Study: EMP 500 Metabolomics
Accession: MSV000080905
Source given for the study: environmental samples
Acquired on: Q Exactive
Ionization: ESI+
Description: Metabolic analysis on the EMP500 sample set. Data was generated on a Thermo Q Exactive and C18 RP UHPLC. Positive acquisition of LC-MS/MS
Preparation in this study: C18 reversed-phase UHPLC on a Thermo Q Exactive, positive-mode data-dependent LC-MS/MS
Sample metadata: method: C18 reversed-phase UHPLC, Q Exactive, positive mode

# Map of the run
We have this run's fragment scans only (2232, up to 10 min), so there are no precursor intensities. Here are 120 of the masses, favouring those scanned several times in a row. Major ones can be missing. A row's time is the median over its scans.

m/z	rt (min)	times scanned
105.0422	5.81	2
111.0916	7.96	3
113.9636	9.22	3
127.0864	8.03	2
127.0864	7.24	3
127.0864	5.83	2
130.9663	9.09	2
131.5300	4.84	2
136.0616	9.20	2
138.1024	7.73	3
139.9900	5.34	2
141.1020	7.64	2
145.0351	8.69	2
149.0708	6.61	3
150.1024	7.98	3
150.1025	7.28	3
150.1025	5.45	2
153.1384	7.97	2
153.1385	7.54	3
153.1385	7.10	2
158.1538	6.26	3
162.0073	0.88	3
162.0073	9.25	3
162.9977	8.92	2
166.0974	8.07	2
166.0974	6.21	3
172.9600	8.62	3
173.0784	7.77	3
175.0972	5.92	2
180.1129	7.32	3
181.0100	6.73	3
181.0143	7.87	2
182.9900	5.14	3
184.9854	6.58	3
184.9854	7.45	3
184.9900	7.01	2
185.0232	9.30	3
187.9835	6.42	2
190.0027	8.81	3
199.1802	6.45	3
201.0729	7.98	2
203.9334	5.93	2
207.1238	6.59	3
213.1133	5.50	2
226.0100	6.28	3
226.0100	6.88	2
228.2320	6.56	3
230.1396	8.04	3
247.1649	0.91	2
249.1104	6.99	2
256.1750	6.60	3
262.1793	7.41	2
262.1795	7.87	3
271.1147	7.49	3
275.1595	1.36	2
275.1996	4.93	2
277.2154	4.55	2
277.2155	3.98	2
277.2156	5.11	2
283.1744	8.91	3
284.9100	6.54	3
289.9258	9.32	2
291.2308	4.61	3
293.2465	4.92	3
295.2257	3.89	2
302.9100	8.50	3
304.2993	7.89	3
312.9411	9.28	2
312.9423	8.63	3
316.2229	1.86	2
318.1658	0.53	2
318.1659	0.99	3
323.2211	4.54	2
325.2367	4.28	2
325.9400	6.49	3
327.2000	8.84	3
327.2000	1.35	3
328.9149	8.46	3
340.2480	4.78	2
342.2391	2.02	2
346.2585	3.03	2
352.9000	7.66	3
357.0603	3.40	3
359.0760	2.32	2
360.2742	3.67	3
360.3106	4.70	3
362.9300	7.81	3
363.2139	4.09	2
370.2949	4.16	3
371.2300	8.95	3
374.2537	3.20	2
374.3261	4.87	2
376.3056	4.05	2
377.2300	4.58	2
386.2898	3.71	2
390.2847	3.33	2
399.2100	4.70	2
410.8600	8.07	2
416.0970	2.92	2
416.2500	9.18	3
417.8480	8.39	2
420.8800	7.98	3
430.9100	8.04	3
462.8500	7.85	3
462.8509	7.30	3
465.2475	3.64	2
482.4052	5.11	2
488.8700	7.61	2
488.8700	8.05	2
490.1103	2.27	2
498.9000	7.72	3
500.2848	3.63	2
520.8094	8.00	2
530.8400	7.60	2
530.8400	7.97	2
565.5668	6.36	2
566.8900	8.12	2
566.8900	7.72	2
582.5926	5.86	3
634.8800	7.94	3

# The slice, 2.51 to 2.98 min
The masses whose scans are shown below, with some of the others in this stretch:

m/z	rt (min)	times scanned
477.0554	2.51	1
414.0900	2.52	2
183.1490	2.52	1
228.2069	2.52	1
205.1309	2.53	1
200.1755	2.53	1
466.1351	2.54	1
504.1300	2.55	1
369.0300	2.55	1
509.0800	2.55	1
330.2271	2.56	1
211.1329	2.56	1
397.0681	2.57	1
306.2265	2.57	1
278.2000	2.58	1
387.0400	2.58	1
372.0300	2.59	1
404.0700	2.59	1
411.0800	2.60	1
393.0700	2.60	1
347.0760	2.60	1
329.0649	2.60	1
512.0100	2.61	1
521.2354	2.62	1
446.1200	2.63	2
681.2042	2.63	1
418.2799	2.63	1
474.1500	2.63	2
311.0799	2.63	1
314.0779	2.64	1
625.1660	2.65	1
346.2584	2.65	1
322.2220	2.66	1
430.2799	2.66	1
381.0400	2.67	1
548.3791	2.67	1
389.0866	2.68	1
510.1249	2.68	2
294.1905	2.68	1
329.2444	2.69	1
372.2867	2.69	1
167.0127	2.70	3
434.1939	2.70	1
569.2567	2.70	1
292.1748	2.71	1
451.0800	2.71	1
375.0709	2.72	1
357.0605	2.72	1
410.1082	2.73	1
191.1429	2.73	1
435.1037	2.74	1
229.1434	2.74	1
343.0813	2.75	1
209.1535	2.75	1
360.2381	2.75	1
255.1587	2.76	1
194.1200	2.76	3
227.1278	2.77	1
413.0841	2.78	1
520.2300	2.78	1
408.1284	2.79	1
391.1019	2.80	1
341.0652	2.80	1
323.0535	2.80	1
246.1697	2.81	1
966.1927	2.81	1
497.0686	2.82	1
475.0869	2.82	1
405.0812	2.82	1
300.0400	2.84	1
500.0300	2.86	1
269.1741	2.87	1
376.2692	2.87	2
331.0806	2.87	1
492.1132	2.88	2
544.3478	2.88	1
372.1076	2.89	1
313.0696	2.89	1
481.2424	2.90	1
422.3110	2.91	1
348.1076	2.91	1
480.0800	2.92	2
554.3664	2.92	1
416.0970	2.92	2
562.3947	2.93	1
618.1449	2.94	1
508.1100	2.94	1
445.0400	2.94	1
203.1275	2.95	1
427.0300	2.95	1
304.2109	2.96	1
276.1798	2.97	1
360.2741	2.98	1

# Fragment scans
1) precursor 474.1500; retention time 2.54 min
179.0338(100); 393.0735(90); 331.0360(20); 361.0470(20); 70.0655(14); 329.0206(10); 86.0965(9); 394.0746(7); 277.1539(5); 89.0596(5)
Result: Fragments with one fitting formula: 86.0965 C5H12N+, 70.0655 C4H8N+.

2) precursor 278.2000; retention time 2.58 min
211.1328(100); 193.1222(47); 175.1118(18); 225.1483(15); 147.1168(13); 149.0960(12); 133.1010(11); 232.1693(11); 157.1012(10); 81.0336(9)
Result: No confident match or formula.

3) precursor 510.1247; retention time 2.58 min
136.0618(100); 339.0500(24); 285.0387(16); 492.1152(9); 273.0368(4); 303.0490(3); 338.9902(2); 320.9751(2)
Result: Unassigned.

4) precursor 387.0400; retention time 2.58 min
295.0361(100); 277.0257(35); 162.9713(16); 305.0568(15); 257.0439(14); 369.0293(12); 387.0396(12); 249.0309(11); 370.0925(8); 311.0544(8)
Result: Best ion formula, uncertain: C17H17Cl2O6+.
Peak assignments:
162.9713 C6H5Cl2O+
249.0309 C13H10ClO3+
257.0439 C14H9O5+
295.0361 C14H12ClO5+
305.0568 C16H14ClO4+
369.0293 C17H15Cl2O5+
387.0396 C17H17Cl2O6+ (precursor)

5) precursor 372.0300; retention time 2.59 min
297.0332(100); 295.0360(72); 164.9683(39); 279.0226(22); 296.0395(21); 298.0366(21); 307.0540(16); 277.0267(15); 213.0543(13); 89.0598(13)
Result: Fragments with one fitting formula: 89.0598 C4H9O2+.

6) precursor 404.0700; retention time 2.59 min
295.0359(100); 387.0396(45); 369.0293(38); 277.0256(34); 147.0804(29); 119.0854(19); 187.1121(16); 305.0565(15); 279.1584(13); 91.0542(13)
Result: Fragments with one fitting formula: 119.0854 C9H11+, 91.0542 C7H7+.

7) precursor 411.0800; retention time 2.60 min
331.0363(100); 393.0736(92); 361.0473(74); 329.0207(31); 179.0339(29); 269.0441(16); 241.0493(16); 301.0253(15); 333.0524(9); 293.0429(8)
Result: Likely metal adduct ion.

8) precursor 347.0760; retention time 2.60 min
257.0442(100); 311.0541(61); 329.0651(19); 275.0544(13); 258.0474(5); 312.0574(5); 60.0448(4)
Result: Ion C17H15O8+, likely [M+H]+ of C17H14O8; structure open.
Peak assignments:
257.0442 C14H9O5+
275.0544 C14H11O6+
311.0541 C17H11O6+
329.0651 C17H13O7+
Candidates for C17H14O8 [M+H]+, with the chance of each:
0.18 Cc1cc(O)cc2c1C(=O)Oc1c(CO)c(O)c(C(=O)O)c(C)c1O2 (in silico)
0.04 Cc1cc(O)c(CO)c2c1C(=O)Oc1cc(O)c(C(=O)O)c(C)c1O2 (in silico)
0.78 other

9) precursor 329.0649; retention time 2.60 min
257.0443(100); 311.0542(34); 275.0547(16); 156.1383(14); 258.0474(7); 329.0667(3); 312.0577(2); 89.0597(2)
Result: Comes out with scan 8, and the two masses fit one molecule, C17H14O8, as [M+H]+ there and [M+H-H2O]+ here. The ion is then C17H13O7+.
Peak assignments:
257.0443 C14H9O5+
275.0547 C14H11O6+
311.0542 C17H11O6+
329.0667 C17H13O7+ (precursor)

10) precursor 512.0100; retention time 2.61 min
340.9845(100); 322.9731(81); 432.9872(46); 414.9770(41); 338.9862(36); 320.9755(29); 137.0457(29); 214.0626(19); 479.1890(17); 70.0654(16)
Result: Likely inorganic or metal-containing ion.

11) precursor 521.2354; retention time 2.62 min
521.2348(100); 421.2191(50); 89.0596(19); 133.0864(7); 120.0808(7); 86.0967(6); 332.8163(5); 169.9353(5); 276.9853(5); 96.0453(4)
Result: Fragments with one fitting formula: 133.0864 C6H13O3+, 120.0808 C8H10N+, 96.0453 C5H6NO+, 89.0596 C4H9O2+, 86.0967 C5H12N+. Commonly read as 89.0596 (polyethylene glycol unit), though other structures fit.

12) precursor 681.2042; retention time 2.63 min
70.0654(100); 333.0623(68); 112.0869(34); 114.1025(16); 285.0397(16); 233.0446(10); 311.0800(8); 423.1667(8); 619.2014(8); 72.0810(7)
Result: Fragments with one fitting formula: 72.0810 C4H10N+, 70.0654 C4H8N+. Commonly read as 70.0654 (proline immonium), though other structures fit.

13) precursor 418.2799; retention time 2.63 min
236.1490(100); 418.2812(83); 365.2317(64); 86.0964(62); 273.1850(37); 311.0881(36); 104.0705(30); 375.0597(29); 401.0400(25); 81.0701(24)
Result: Best ion formula, uncertain: C21H40NO7+. A better scan would help confirm this.
Peak assignments:
81.0701 C6H9+
86.0964 C5H12N+
104.0705 C4H10NO2+
236.1490 C10H22NO5+
273.1850 C18H25O2+
365.2317 C21H33O5+
418.2812 C21H40NO7+ (precursor)

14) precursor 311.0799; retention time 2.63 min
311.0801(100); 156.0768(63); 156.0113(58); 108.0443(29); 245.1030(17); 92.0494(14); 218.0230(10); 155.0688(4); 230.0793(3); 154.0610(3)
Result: [M+H]+ of Sulfadimethoxine (C12H14N4O4S); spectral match. COc1cc(NS(=O)(=O)c2ccc(N)cc2)nc(OC)n1 Ambiguous: Sulfadoxine (COc1ncnc(NS(=O)(=O)c2ccc(N)cc2)c1OC) fits too.
Peak assignments:
92.0494 C6H6N+
108.0443 C6H6NO+
154.0610 C6H8N3O2+
156.0113 C6H6NO2S+
156.0768 C6H10N3O2+
218.0230 C6H8N3O4S+
245.1030 C12H13N4O2+
311.0801 C12H15N4O4S+ (precursor)

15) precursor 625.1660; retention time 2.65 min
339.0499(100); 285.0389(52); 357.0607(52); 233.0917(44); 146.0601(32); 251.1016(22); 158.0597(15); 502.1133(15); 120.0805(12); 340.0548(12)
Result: Fragments with one fitting formula: 120.0805 C8H10N+.

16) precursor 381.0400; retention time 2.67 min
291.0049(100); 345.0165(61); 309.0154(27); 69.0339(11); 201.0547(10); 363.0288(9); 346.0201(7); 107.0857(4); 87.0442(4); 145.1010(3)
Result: Fragments with one fitting formula: 69.0339 C4H5O+. Formula candidates: C15H13N2O8S+ 0.10.

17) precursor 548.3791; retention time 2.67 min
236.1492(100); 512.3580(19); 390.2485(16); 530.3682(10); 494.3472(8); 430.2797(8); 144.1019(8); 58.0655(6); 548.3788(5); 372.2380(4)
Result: Ion C28H54NO9+, likely [M+H]+ of C28H53NO9; structure open.
Peak assignments:
58.0655 C3H8N+
144.1019 C7H14NO2+
236.1492 C10H22NO5+
372.2380 C19H34NO6+
390.2485 C19H36NO7+
430.2797 C22H40NO7+
494.3472 C28H48NO6+
512.3580 C28H50NO7+
530.3682 C28H52NO8+
548.3788 C28H54NO9+ (precursor)

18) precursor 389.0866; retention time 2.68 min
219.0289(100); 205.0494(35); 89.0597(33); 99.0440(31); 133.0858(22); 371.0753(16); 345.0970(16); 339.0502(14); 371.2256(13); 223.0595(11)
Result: Best ion formula, uncertain: C19H17O9+.
Peak assignments:
89.0597 C4H9O2+
99.0440 C5H7O2+
205.0494 C11H9O4+
219.0289 C11H7O5+
223.0595 C11H11O5+
339.0502 C18H11O7+
345.0970 C18H17O7+
371.0753 C19H15O8+

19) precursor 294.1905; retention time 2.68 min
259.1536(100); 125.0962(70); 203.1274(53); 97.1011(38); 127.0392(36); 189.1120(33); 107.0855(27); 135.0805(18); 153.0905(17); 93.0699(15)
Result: Ion C13H28NO6+, likely [M+NH4]+ of C13H24O6; structure open.
Peak assignments:
93.0699 C7H9+
97.1011 C7H13+
107.0855 C8H11+
125.0962 C8H13O+
127.0392 C6H7O3+
135.0805 C9H11O+
153.0905 C9H13O2+
189.1120 C9H17O4+
203.1274 C10H19O4+
259.1536 C13H23O5+
Candidates for C13H24O6 [M+NH4]+, with the chance of each:
0.09 9-O-(2,3-dihydroxypropyl) 1-O-methyl nonanedioate, COC(=O)CCCCCCCC(=O)OCC(O)CO (in silico)
0.03 COC(=O)CCCCCCCC(=O)OC(CO)CO (in silico)
0.88 other

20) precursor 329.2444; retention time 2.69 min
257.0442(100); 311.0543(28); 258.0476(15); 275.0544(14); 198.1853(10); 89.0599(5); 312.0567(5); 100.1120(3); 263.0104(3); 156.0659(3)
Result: Best ion formula, uncertain: C17H33N2O4+. A better scan would help confirm this. Much of the strong signal is not assigned to this ion.

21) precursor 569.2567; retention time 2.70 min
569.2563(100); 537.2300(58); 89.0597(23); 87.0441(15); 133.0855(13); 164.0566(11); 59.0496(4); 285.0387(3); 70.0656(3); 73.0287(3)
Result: Neutral losses: CH4O to 537.2300. Fragments with one fitting formula: 89.0597 C4H9O2+, 87.0441 C4H7O2+, 73.0287 C3H5O2+, 70.0656 C4H8N+, 59.0496 C3H7O+. Commonly read as 89.0597 (polyethylene glycol unit), though other structures fit.

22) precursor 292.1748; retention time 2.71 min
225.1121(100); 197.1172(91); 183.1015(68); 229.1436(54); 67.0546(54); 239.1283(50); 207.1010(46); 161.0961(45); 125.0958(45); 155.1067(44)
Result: Best ion formula, uncertain: C13H26NO6+.
Peak assignments:
67.0546 C5H7+
125.0958 C8H13O+
155.1067 C9H15O2+
161.0961 C11H13O+
183.1015 C10H15O3+
197.1172 C11H17O3+
207.1010 C12H15O3+
225.1121 C12H17O4+
229.1436 C12H21O4+
239.1283 C13H19O4+

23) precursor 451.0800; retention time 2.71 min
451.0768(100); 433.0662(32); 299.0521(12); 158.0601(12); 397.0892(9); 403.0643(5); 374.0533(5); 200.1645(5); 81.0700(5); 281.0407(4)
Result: Fragments with one fitting formula: 81.0700 C6H9+.

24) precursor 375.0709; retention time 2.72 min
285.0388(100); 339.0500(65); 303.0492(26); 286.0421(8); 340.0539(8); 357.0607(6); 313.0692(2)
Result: [M+H]+ of C18H14O9; best candidate, uncertain: Protocetraric acid, Cc1cc(O)c(C=O)c2c1C(=O)Oc1c(CO)c(O)c(C(=O)O)c(C)c1O2.
Peak assignments:
285.0388 C15H9O6+
303.0492 C15H11O7+
339.0500 C18H11O7+
357.0607 C18H13O8+
Candidates for C18H14O9 [M+H]+, with the chance of each:
0.59 Protocetraric acid, Cc1cc(O)c(C=O)c2c1C(=O)Oc1c(CO)c(O)c(C(=O)O)c(C)c1O2
0.41 other

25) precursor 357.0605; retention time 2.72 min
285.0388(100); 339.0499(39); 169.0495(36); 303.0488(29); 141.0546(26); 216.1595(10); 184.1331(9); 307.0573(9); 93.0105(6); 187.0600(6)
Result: Elutes with scan 24, and the two masses fit one molecule, C18H14O9, as [M+H]+ there and [M+H-H2O]+ here. Without that clue: Neutral losses: H2O to 339.0499. Formula candidates: C10H19N2O8P2+ 0.68. If right, neutral C10H18N2O8P2, [M+H]+. Assuming C10H19N2O8P2+: fragment formulas: 339.0499 C10H17N2O7P2+, 303.0488 C7H17N2O7P2+, 285.0388 C7H15N2O6P2+, 187.0600 C8H11O5+, 184.1331 C10H18NO2+, 169.0495 C8H9O4+, 141.0546 C7H9O3+.

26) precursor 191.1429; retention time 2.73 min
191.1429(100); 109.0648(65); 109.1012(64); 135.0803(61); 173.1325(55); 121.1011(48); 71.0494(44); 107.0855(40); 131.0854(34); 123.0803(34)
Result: Ion formula C13H19O+; adduct and structure open.
Peak assignments:
71.0494 C4H7O+
107.0855 C8H11+
109.0648 C7H9O+
109.1012 C8H13+
121.1011 C9H13+
123.0803 C8H11O+
131.0854 C10H11+
135.0803 C9H11O+
173.1325 C13H17+
191.1429 C13H19O+ (precursor)

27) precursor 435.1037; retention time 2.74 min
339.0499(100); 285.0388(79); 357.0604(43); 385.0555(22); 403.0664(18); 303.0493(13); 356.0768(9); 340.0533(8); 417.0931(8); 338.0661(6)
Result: Formula candidates: C19H19N2O10+ 0.51; C20H23N2O5S2+ 0.08. If right, neutral C19H18N2O10, [M+H]+. Assuming C19H19N2O10+: assigned ions: 417.0931 C19H17N2O9+, 357.0604 C18H13O8+, 356.0768 C18H14NO7+, 339.0499 C18H11O7+, 338.0661 C18H12NO6+, 303.0493 C15H11O7+, 285.0388 C15H9O6+.

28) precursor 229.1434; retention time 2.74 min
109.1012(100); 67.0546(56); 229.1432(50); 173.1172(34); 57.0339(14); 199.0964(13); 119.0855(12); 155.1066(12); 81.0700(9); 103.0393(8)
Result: Ion C12H21O4+, likely [M+H]+ of C12H20O4; structure open.
Peak assignments:
57.0339 C3H5O+
67.0546 C5H7+
81.0700 C6H9+
103.0393 C4H7O3+
109.1012 C8H13+
119.0855 C9H11+
155.1066 C9H15O2+
173.1172 C9H17O3+
199.0964 C10H15O4+
229.1432 C12H21O4+ (precursor)

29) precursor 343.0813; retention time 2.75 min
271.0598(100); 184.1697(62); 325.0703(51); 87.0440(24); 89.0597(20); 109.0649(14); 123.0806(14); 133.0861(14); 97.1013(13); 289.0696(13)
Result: Best ion formula, uncertain: C18H15O7+.
Peak assignments:
87.0440 C4H7O2+
109.0649 C7H9O+
271.0598 C15H11O5+
289.0696 C15H13O6+
325.0703 C18H13O6+

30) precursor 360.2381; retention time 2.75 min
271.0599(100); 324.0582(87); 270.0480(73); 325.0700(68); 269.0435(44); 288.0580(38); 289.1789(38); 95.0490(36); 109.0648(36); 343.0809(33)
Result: Ion C18H34NO6+, likely [M+NH4]+ of C18H30O6; structure open. A better scan would help confirm this.
Peak assignments:
95.0490 C6H7O+
109.0648 C7H9O+
289.1789 C18H25O3+

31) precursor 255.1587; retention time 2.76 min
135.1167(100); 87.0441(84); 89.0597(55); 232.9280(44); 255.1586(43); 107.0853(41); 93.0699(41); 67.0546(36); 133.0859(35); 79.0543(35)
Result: Ion C14H23O4+, likely [M+H]+ of C14H22O4; structure open.
Peak assignments:
67.0546 C5H7+
79.0543 C6H7+
87.0441 C4H7O2+
93.0699 C7H9+
107.0853 C8H11+
135.1167 C10H15+
255.1586 C14H23O4+ (precursor)

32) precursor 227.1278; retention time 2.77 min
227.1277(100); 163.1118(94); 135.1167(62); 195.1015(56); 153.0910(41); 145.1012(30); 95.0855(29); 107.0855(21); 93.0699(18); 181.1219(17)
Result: Ion formula C12H19O4+; adduct and structure open.
Peak assignments:
93.0699 C7H9+
95.0855 C7H11+
107.0855 C8H11+
135.1167 C10H15+
145.1012 C11H13+
153.0910 C9H13O2+
163.1118 C11H15O+
181.1219 C11H17O2+
195.1015 C11H15O3+
227.1277 C12H19O4+ (precursor)

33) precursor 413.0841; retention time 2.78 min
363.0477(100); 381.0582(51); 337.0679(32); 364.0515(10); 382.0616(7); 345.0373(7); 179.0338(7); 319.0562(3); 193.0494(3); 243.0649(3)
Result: Ion C19H18NaO9+, likely [M+Na]+ of C19H18O9; structure open.
Peak assignments:
179.0338 C9H7O4+
337.0679 C17H14NaO6+
381.0582 C18H14NaO8+

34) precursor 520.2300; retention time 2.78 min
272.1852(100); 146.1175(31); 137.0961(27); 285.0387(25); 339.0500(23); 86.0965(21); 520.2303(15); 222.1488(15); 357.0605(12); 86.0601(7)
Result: Fragments with one fitting formula: 86.0965 C5H12N+, 86.0601 C4H8NO+. Commonly read as 86.0965 (leucine or isoleucine immonium), though other structures fit. Formula candidates: C28H35NNaO7+ 0.17; C30H34NO7+ 0.09.

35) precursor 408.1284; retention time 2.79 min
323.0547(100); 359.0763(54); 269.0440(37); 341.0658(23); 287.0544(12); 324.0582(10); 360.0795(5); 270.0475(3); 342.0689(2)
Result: Appears at about the same time as scan 33, and together they fit one molecule, C19H18O9, as [M+Na]+ there and [M+NH4]+ here. [M+NH4]+ of C19H18O9; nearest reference COCc1c(O)c(C(=O)O)c(C)c2c1OC(=O)c1c(C)cc(O)c(CO)c1O2, or a close isomer.
Peak assignments:
287.0544 C15H11O6+
323.0547 C18H11O6+
341.0658 C18H13O7+
359.0763 C18H15O8+

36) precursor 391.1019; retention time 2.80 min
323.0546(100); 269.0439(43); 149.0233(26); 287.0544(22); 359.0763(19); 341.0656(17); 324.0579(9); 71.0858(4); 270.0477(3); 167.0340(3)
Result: Comes out with scan 35, and together they fit one molecule, C19H18O9, as [M+NH4]+ there and [M+H]+ here. [M+H]+ of C19H18O9; probably COCc1c(O)c(C(=O)O)c(C)c2c1OC(=O)c1c(C)cc(O)c(CO)c1O2 or a near isomer.
Peak assignments:
71.0858 C5H11+
149.0233 C8H5O3+
269.0439 C15H9O5+
287.0544 C15H11O6+
323.0546 C18H11O6+
341.0656 C18H13O7+
359.0763 C18H15O8+
Candidates for C19H18O9 [M+H]+, with the chance of each:
0.37 COCc1c(O)c(C(=O)O)c(C)c2c1OC(=O)c1c(C)cc(O)c(CO)c1O2
0.04 COCc1c(O)cc(C)c2c1Oc1c(C)c(C(=O)O)c(O)c(CO)c1OC2=O (in silico)
0.59 other

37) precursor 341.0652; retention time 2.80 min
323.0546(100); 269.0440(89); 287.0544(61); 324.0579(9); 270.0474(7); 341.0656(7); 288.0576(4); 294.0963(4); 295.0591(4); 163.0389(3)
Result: Ion formula C18H13O7+; adduct and structure open.
Peak assignments:
269.0440 C15H9O5+
287.0544 C15H11O6+
323.0546 C18H11O6+
341.0656 C18H13O7+ (precursor)

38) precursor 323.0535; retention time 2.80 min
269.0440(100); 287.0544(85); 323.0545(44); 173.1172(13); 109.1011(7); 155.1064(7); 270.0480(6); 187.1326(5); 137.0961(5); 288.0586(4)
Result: Ion formula C18H11O6+; adduct and structure open.
Peak assignments:
269.0440 C15H9O5+
323.0545 C18H11O6+ (precursor)

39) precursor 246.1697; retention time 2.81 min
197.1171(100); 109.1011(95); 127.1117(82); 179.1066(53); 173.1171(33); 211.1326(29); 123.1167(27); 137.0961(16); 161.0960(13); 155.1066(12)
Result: Appears at about the same time as scan 28, and the two masses fit one molecule, C12H20O4, as [M+H]+ there and [M+NH4]+ here. A weak lead: FA 11:2;O2 methyl ester, C12H20O4, [M+NH4]+.
Peak assignments:
109.1011 C8H13+
123.1167 C9H15+
127.1117 C8H15O+
137.0961 C9H13O+
155.1066 C9H15O2+
161.0960 C11H13O+
173.1171 C9H17O3+
179.1066 C11H15O2+
197.1171 C11H17O3+
211.1326 C12H19O3+

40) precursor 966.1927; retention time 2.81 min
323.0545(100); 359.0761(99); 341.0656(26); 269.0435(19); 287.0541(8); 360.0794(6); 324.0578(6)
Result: [2M+NH4]+ of C22H18O12; probably Cc1cc(O)c(CO)c2c1C(=O)Oc1c(COC(=O)C=CC(=O)O)c(O)c(C(=O)O)c(C)c1O2 or a near isomer. Another ion of the same compound would help confirm this.
Peak assignments:
269.0435 C15H9O5+
287.0541 C15H11O6+
323.0545 C18H11O6+
341.0656 C18H13O7+
359.0761 C18H15O8+

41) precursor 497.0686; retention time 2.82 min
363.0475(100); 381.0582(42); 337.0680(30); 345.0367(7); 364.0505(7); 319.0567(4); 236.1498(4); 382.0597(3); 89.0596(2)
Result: Ion C22H18NaO12+, likely [M+Na]+ of C22H18O12; structure open.
Peak assignments:
319.0567 C17H12NaO5+
337.0680 C17H14NaO6+
345.0367 C18H10NaO6+
Candidates for C22H18O12 [M+Na]+, with the chance of each:
0.10 Cc1cc(O)c(CO)c2c1C(=O)Oc1c(COC(=O)C=CC(=O)O)c(O)c(C(=O)O)c(C)c1O2
0.90 other

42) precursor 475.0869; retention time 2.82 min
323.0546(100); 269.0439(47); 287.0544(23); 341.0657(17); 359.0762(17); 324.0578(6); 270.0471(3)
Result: Elutes with scan 40, and the two masses fit one molecule, C22H18O12, as [2M+NH4]+ there and [M+H]+ here. [M+H]+ of C22H18O12; probably Cc1cc(O)c(CO)c2c1C(=O)Oc1c(COC(=O)C=CC(=O)O)c(O)c(C(=O)O)c(C)c1O2 or a near isomer.
Peak assignments:
269.0439 C15H9O5+
287.0544 C15H11O6+
323.0546 C18H11O6+
341.0657 C18H13O7+
359.0762 C18H15O8+
Candidates for C22H18O12 [M+H]+, with the chance of each:
0.45 Cc1cc(O)c(CO)c2c1C(=O)Oc1c(COC(=O)C=CC(=O)O)c(O)c(C(=O)O)c(C)c1O2
0.55 other

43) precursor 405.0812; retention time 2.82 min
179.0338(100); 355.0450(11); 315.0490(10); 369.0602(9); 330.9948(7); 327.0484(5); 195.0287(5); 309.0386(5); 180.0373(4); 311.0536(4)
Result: Best ion formula, uncertain: C19H17O10+.
Peak assignments:
179.0338 C9H7O4+
195.0287 C9H7O5+
309.0386 C17H9O6+
315.0490 C16H11O7+
327.0484 C17H11O7+
355.0450 C18H11O8+
369.0602 C19H13O8+

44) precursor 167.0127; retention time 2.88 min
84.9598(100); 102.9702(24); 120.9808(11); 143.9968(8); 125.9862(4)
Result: Likely inorganic or metal-containing ion.

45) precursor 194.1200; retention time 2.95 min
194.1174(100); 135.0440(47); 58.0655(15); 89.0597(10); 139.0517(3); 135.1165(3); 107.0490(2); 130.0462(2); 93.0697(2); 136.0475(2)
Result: Ion C11H16NO2+, likely [M+H]+ of C11H15NO2; structure open.
Peak assignments:
58.0655 C3H8N+
93.0697 C7H9+
107.0490 C7H7O+
135.0440 C8H7O2+
135.1165 C10H15+
194.1174 C11H16NO2+ (precursor)
Candidates for C11H15NO2 [M+H]+, with the chance of each:
0.20 Butyl 4-aminobenzoate, CCCCOC(=O)c1ccc(N)cc1
0.04 pentyl pyridine-4-carboxylate, CCCCCOC(=O)c1ccncc1
0.76 other

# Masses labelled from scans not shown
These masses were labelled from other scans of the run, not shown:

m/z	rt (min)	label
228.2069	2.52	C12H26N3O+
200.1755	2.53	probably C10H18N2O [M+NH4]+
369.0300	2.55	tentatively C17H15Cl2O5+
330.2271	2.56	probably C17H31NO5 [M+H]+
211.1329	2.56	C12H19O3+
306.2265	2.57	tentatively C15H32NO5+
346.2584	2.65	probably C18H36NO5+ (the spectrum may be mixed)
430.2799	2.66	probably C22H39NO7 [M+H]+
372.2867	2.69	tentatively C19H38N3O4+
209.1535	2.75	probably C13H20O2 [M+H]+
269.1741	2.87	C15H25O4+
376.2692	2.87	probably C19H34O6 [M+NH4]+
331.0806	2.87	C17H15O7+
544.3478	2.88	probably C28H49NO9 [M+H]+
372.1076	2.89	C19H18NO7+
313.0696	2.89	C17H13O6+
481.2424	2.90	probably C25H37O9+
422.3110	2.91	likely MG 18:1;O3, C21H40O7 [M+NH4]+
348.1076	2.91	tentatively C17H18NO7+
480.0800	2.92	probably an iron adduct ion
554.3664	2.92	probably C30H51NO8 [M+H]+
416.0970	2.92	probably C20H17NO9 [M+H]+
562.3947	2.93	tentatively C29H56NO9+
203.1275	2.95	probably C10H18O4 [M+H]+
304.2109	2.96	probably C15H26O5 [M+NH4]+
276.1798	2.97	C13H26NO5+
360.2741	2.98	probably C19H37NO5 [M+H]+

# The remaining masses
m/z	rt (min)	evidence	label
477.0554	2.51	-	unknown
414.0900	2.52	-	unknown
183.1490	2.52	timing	probably [M+H]+ of the molecule that gives 200.1755 (C10H18N2O)
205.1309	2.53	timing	probably [M+Na]+ of the molecule that gives 200.1755 (C10H18N2O)
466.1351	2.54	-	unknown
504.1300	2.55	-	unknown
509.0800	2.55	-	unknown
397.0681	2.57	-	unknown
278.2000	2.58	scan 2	unknown
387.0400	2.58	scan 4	tentatively C17H17Cl2O6+
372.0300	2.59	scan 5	unknown
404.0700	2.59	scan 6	unknown
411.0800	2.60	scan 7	probably a metal adduct ion
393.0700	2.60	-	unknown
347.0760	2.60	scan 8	probably C17H14O8 [M+H]+
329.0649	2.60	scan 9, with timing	probably [M+H-H2O]+ of the molecule that gives 347.0760 (C17H14O8)
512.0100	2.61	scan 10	probably an inorganic or metal-containing ion
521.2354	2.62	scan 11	unknown
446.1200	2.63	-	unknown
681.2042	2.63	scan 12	unknown
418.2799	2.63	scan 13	tentatively C21H40NO7+
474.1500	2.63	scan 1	unknown
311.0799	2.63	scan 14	putatively Sulfadimethoxine or an isomer, C12H14N4O4S [M+H]+, often an added standard
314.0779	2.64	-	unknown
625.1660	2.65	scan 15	unknown
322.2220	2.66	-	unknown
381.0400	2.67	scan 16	unknown
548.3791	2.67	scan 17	probably C28H53NO9 [M+H]+
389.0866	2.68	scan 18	tentatively C19H17O9+
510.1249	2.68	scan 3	unknown
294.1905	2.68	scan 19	probably C13H24O6 [M+NH4]+
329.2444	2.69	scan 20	tentatively C17H33N2O4+ (the spectrum may be mixed)
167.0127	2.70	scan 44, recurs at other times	probably an inorganic or metal-containing ion (perhaps background, or a peak's tail)
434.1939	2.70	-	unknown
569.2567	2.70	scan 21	unknown
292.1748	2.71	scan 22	tentatively C13H26NO6+
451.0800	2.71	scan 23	unknown
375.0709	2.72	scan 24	tentatively Protocetraric acid, C18H14O9 [M+H]+
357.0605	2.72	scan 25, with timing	probably [M+H-H2O]+ of the molecule that gives 375.0709 (tentatively Protocetraric acid)
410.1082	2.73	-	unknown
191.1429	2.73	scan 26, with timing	probably [M+H-H2O]+ of the molecule that gives 209.1535 (C13H20O2)
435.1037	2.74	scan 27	unknown
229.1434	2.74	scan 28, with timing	probably [M+H]+ of the molecule that gives 246.1697 (tentatively FA 11:2;O2 methyl ester)
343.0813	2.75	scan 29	tentatively C18H15O7+
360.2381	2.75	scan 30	probably C18H30O6 [M+NH4]+
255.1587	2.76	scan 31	probably C14H22O4 [M+H]+
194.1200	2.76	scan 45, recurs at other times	probably C11H15NO2 [M+H]+ (perhaps background, or a peak's tail)
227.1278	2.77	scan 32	C12H19O4+
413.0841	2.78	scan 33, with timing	probably [M+Na]+ of the molecule that gives 391.1019 (C19H18O9)
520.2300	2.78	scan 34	unknown
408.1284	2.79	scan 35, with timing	probably [M+NH4]+ of the molecule that gives 391.1019 (C19H18O9)
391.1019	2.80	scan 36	likely COCc1c(O)c(C(=O)O)c(C)c2c1OC(=O)c1c(C)cc(O)c(CO)c1O2 or an isomer, C19H18O9 [M+H]+
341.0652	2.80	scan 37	C18H13O7+
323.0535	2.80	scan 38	C18H11O6+
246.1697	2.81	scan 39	tentatively FA 11:2;O2 methyl ester, C12H20O4 [M+NH4]+
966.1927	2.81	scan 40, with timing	probably [2M+NH4]+ of the molecule that gives 475.0869 (C22H18O12)
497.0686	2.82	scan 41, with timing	probably [M+Na]+ of the molecule that gives 475.0869 (C22H18O12)
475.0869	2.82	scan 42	likely Cc1cc(O)c(CO)c2c1C(=O)Oc1c(COC(=O)C=CC(=O)O)c(O)c(C(=O)O)c(C)c1O2 or an isomer, C22H18O12 [M+H]+
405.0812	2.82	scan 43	tentatively C19H17O10+
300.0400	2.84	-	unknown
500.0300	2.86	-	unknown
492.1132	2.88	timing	probably [M+NH4]+ of the molecule that gives 475.0869 (C22H18O12)
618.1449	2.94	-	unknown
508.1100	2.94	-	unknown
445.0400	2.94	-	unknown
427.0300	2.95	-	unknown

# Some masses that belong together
- At 2.53 min, 3 masses probably come from one molecule, C10H18N2O: 200.1755 [M+NH4]+, 183.1490 [M+H]+ and 205.1309 [M+Na]+.
- At 2.60 min, 2 masses probably come from one molecule, C17H14O8: 347.0760 [M+H]+ and 329.0649 [M+H-H2O]+.
- At 2.72 min, 2 masses probably come from one molecule, tentatively Protocetraric acid (C18H14O9): 375.0709 [M+H]+ and 357.0605 [M+H-H2O]+.
- At 2.75 min, 2 masses probably come from one molecule, C13H20O2: 209.1535 [M+H]+ and 191.1429 [M+H-H2O]+.
- At 2.80 min, 3 masses probably come from one molecule, likely COCc1c(O)c(C(=O)O)c(C)c2c1OC(=O)c1c(C)cc(O)c(CO)c1O2 or an isomer (C19H18O9): 391.1019 [M+H]+, 413.0841 [M+Na]+ and 408.1284 [M+NH4]+.
- At 2.81 min, 2 masses probably come from one molecule, tentatively FA 11:2;O2 methyl ester (C12H20O4): 246.1697 [M+NH4]+ and 229.1434 [M+H]+.
- At 2.82 min, 4 masses probably come from one molecule, likely Cc1cc(O)c(CO)c2c1C(=O)Oc1c(COC(=O)C=CC(=O)O)c(O)c(C(=O)O)c(C)c1O2 or an isomer (C22H18O12): 475.0869 [M+H]+, 497.0686 [M+Na]+, 492.1132 [M+NH4]+ and 966.1927 [2M+NH4]+.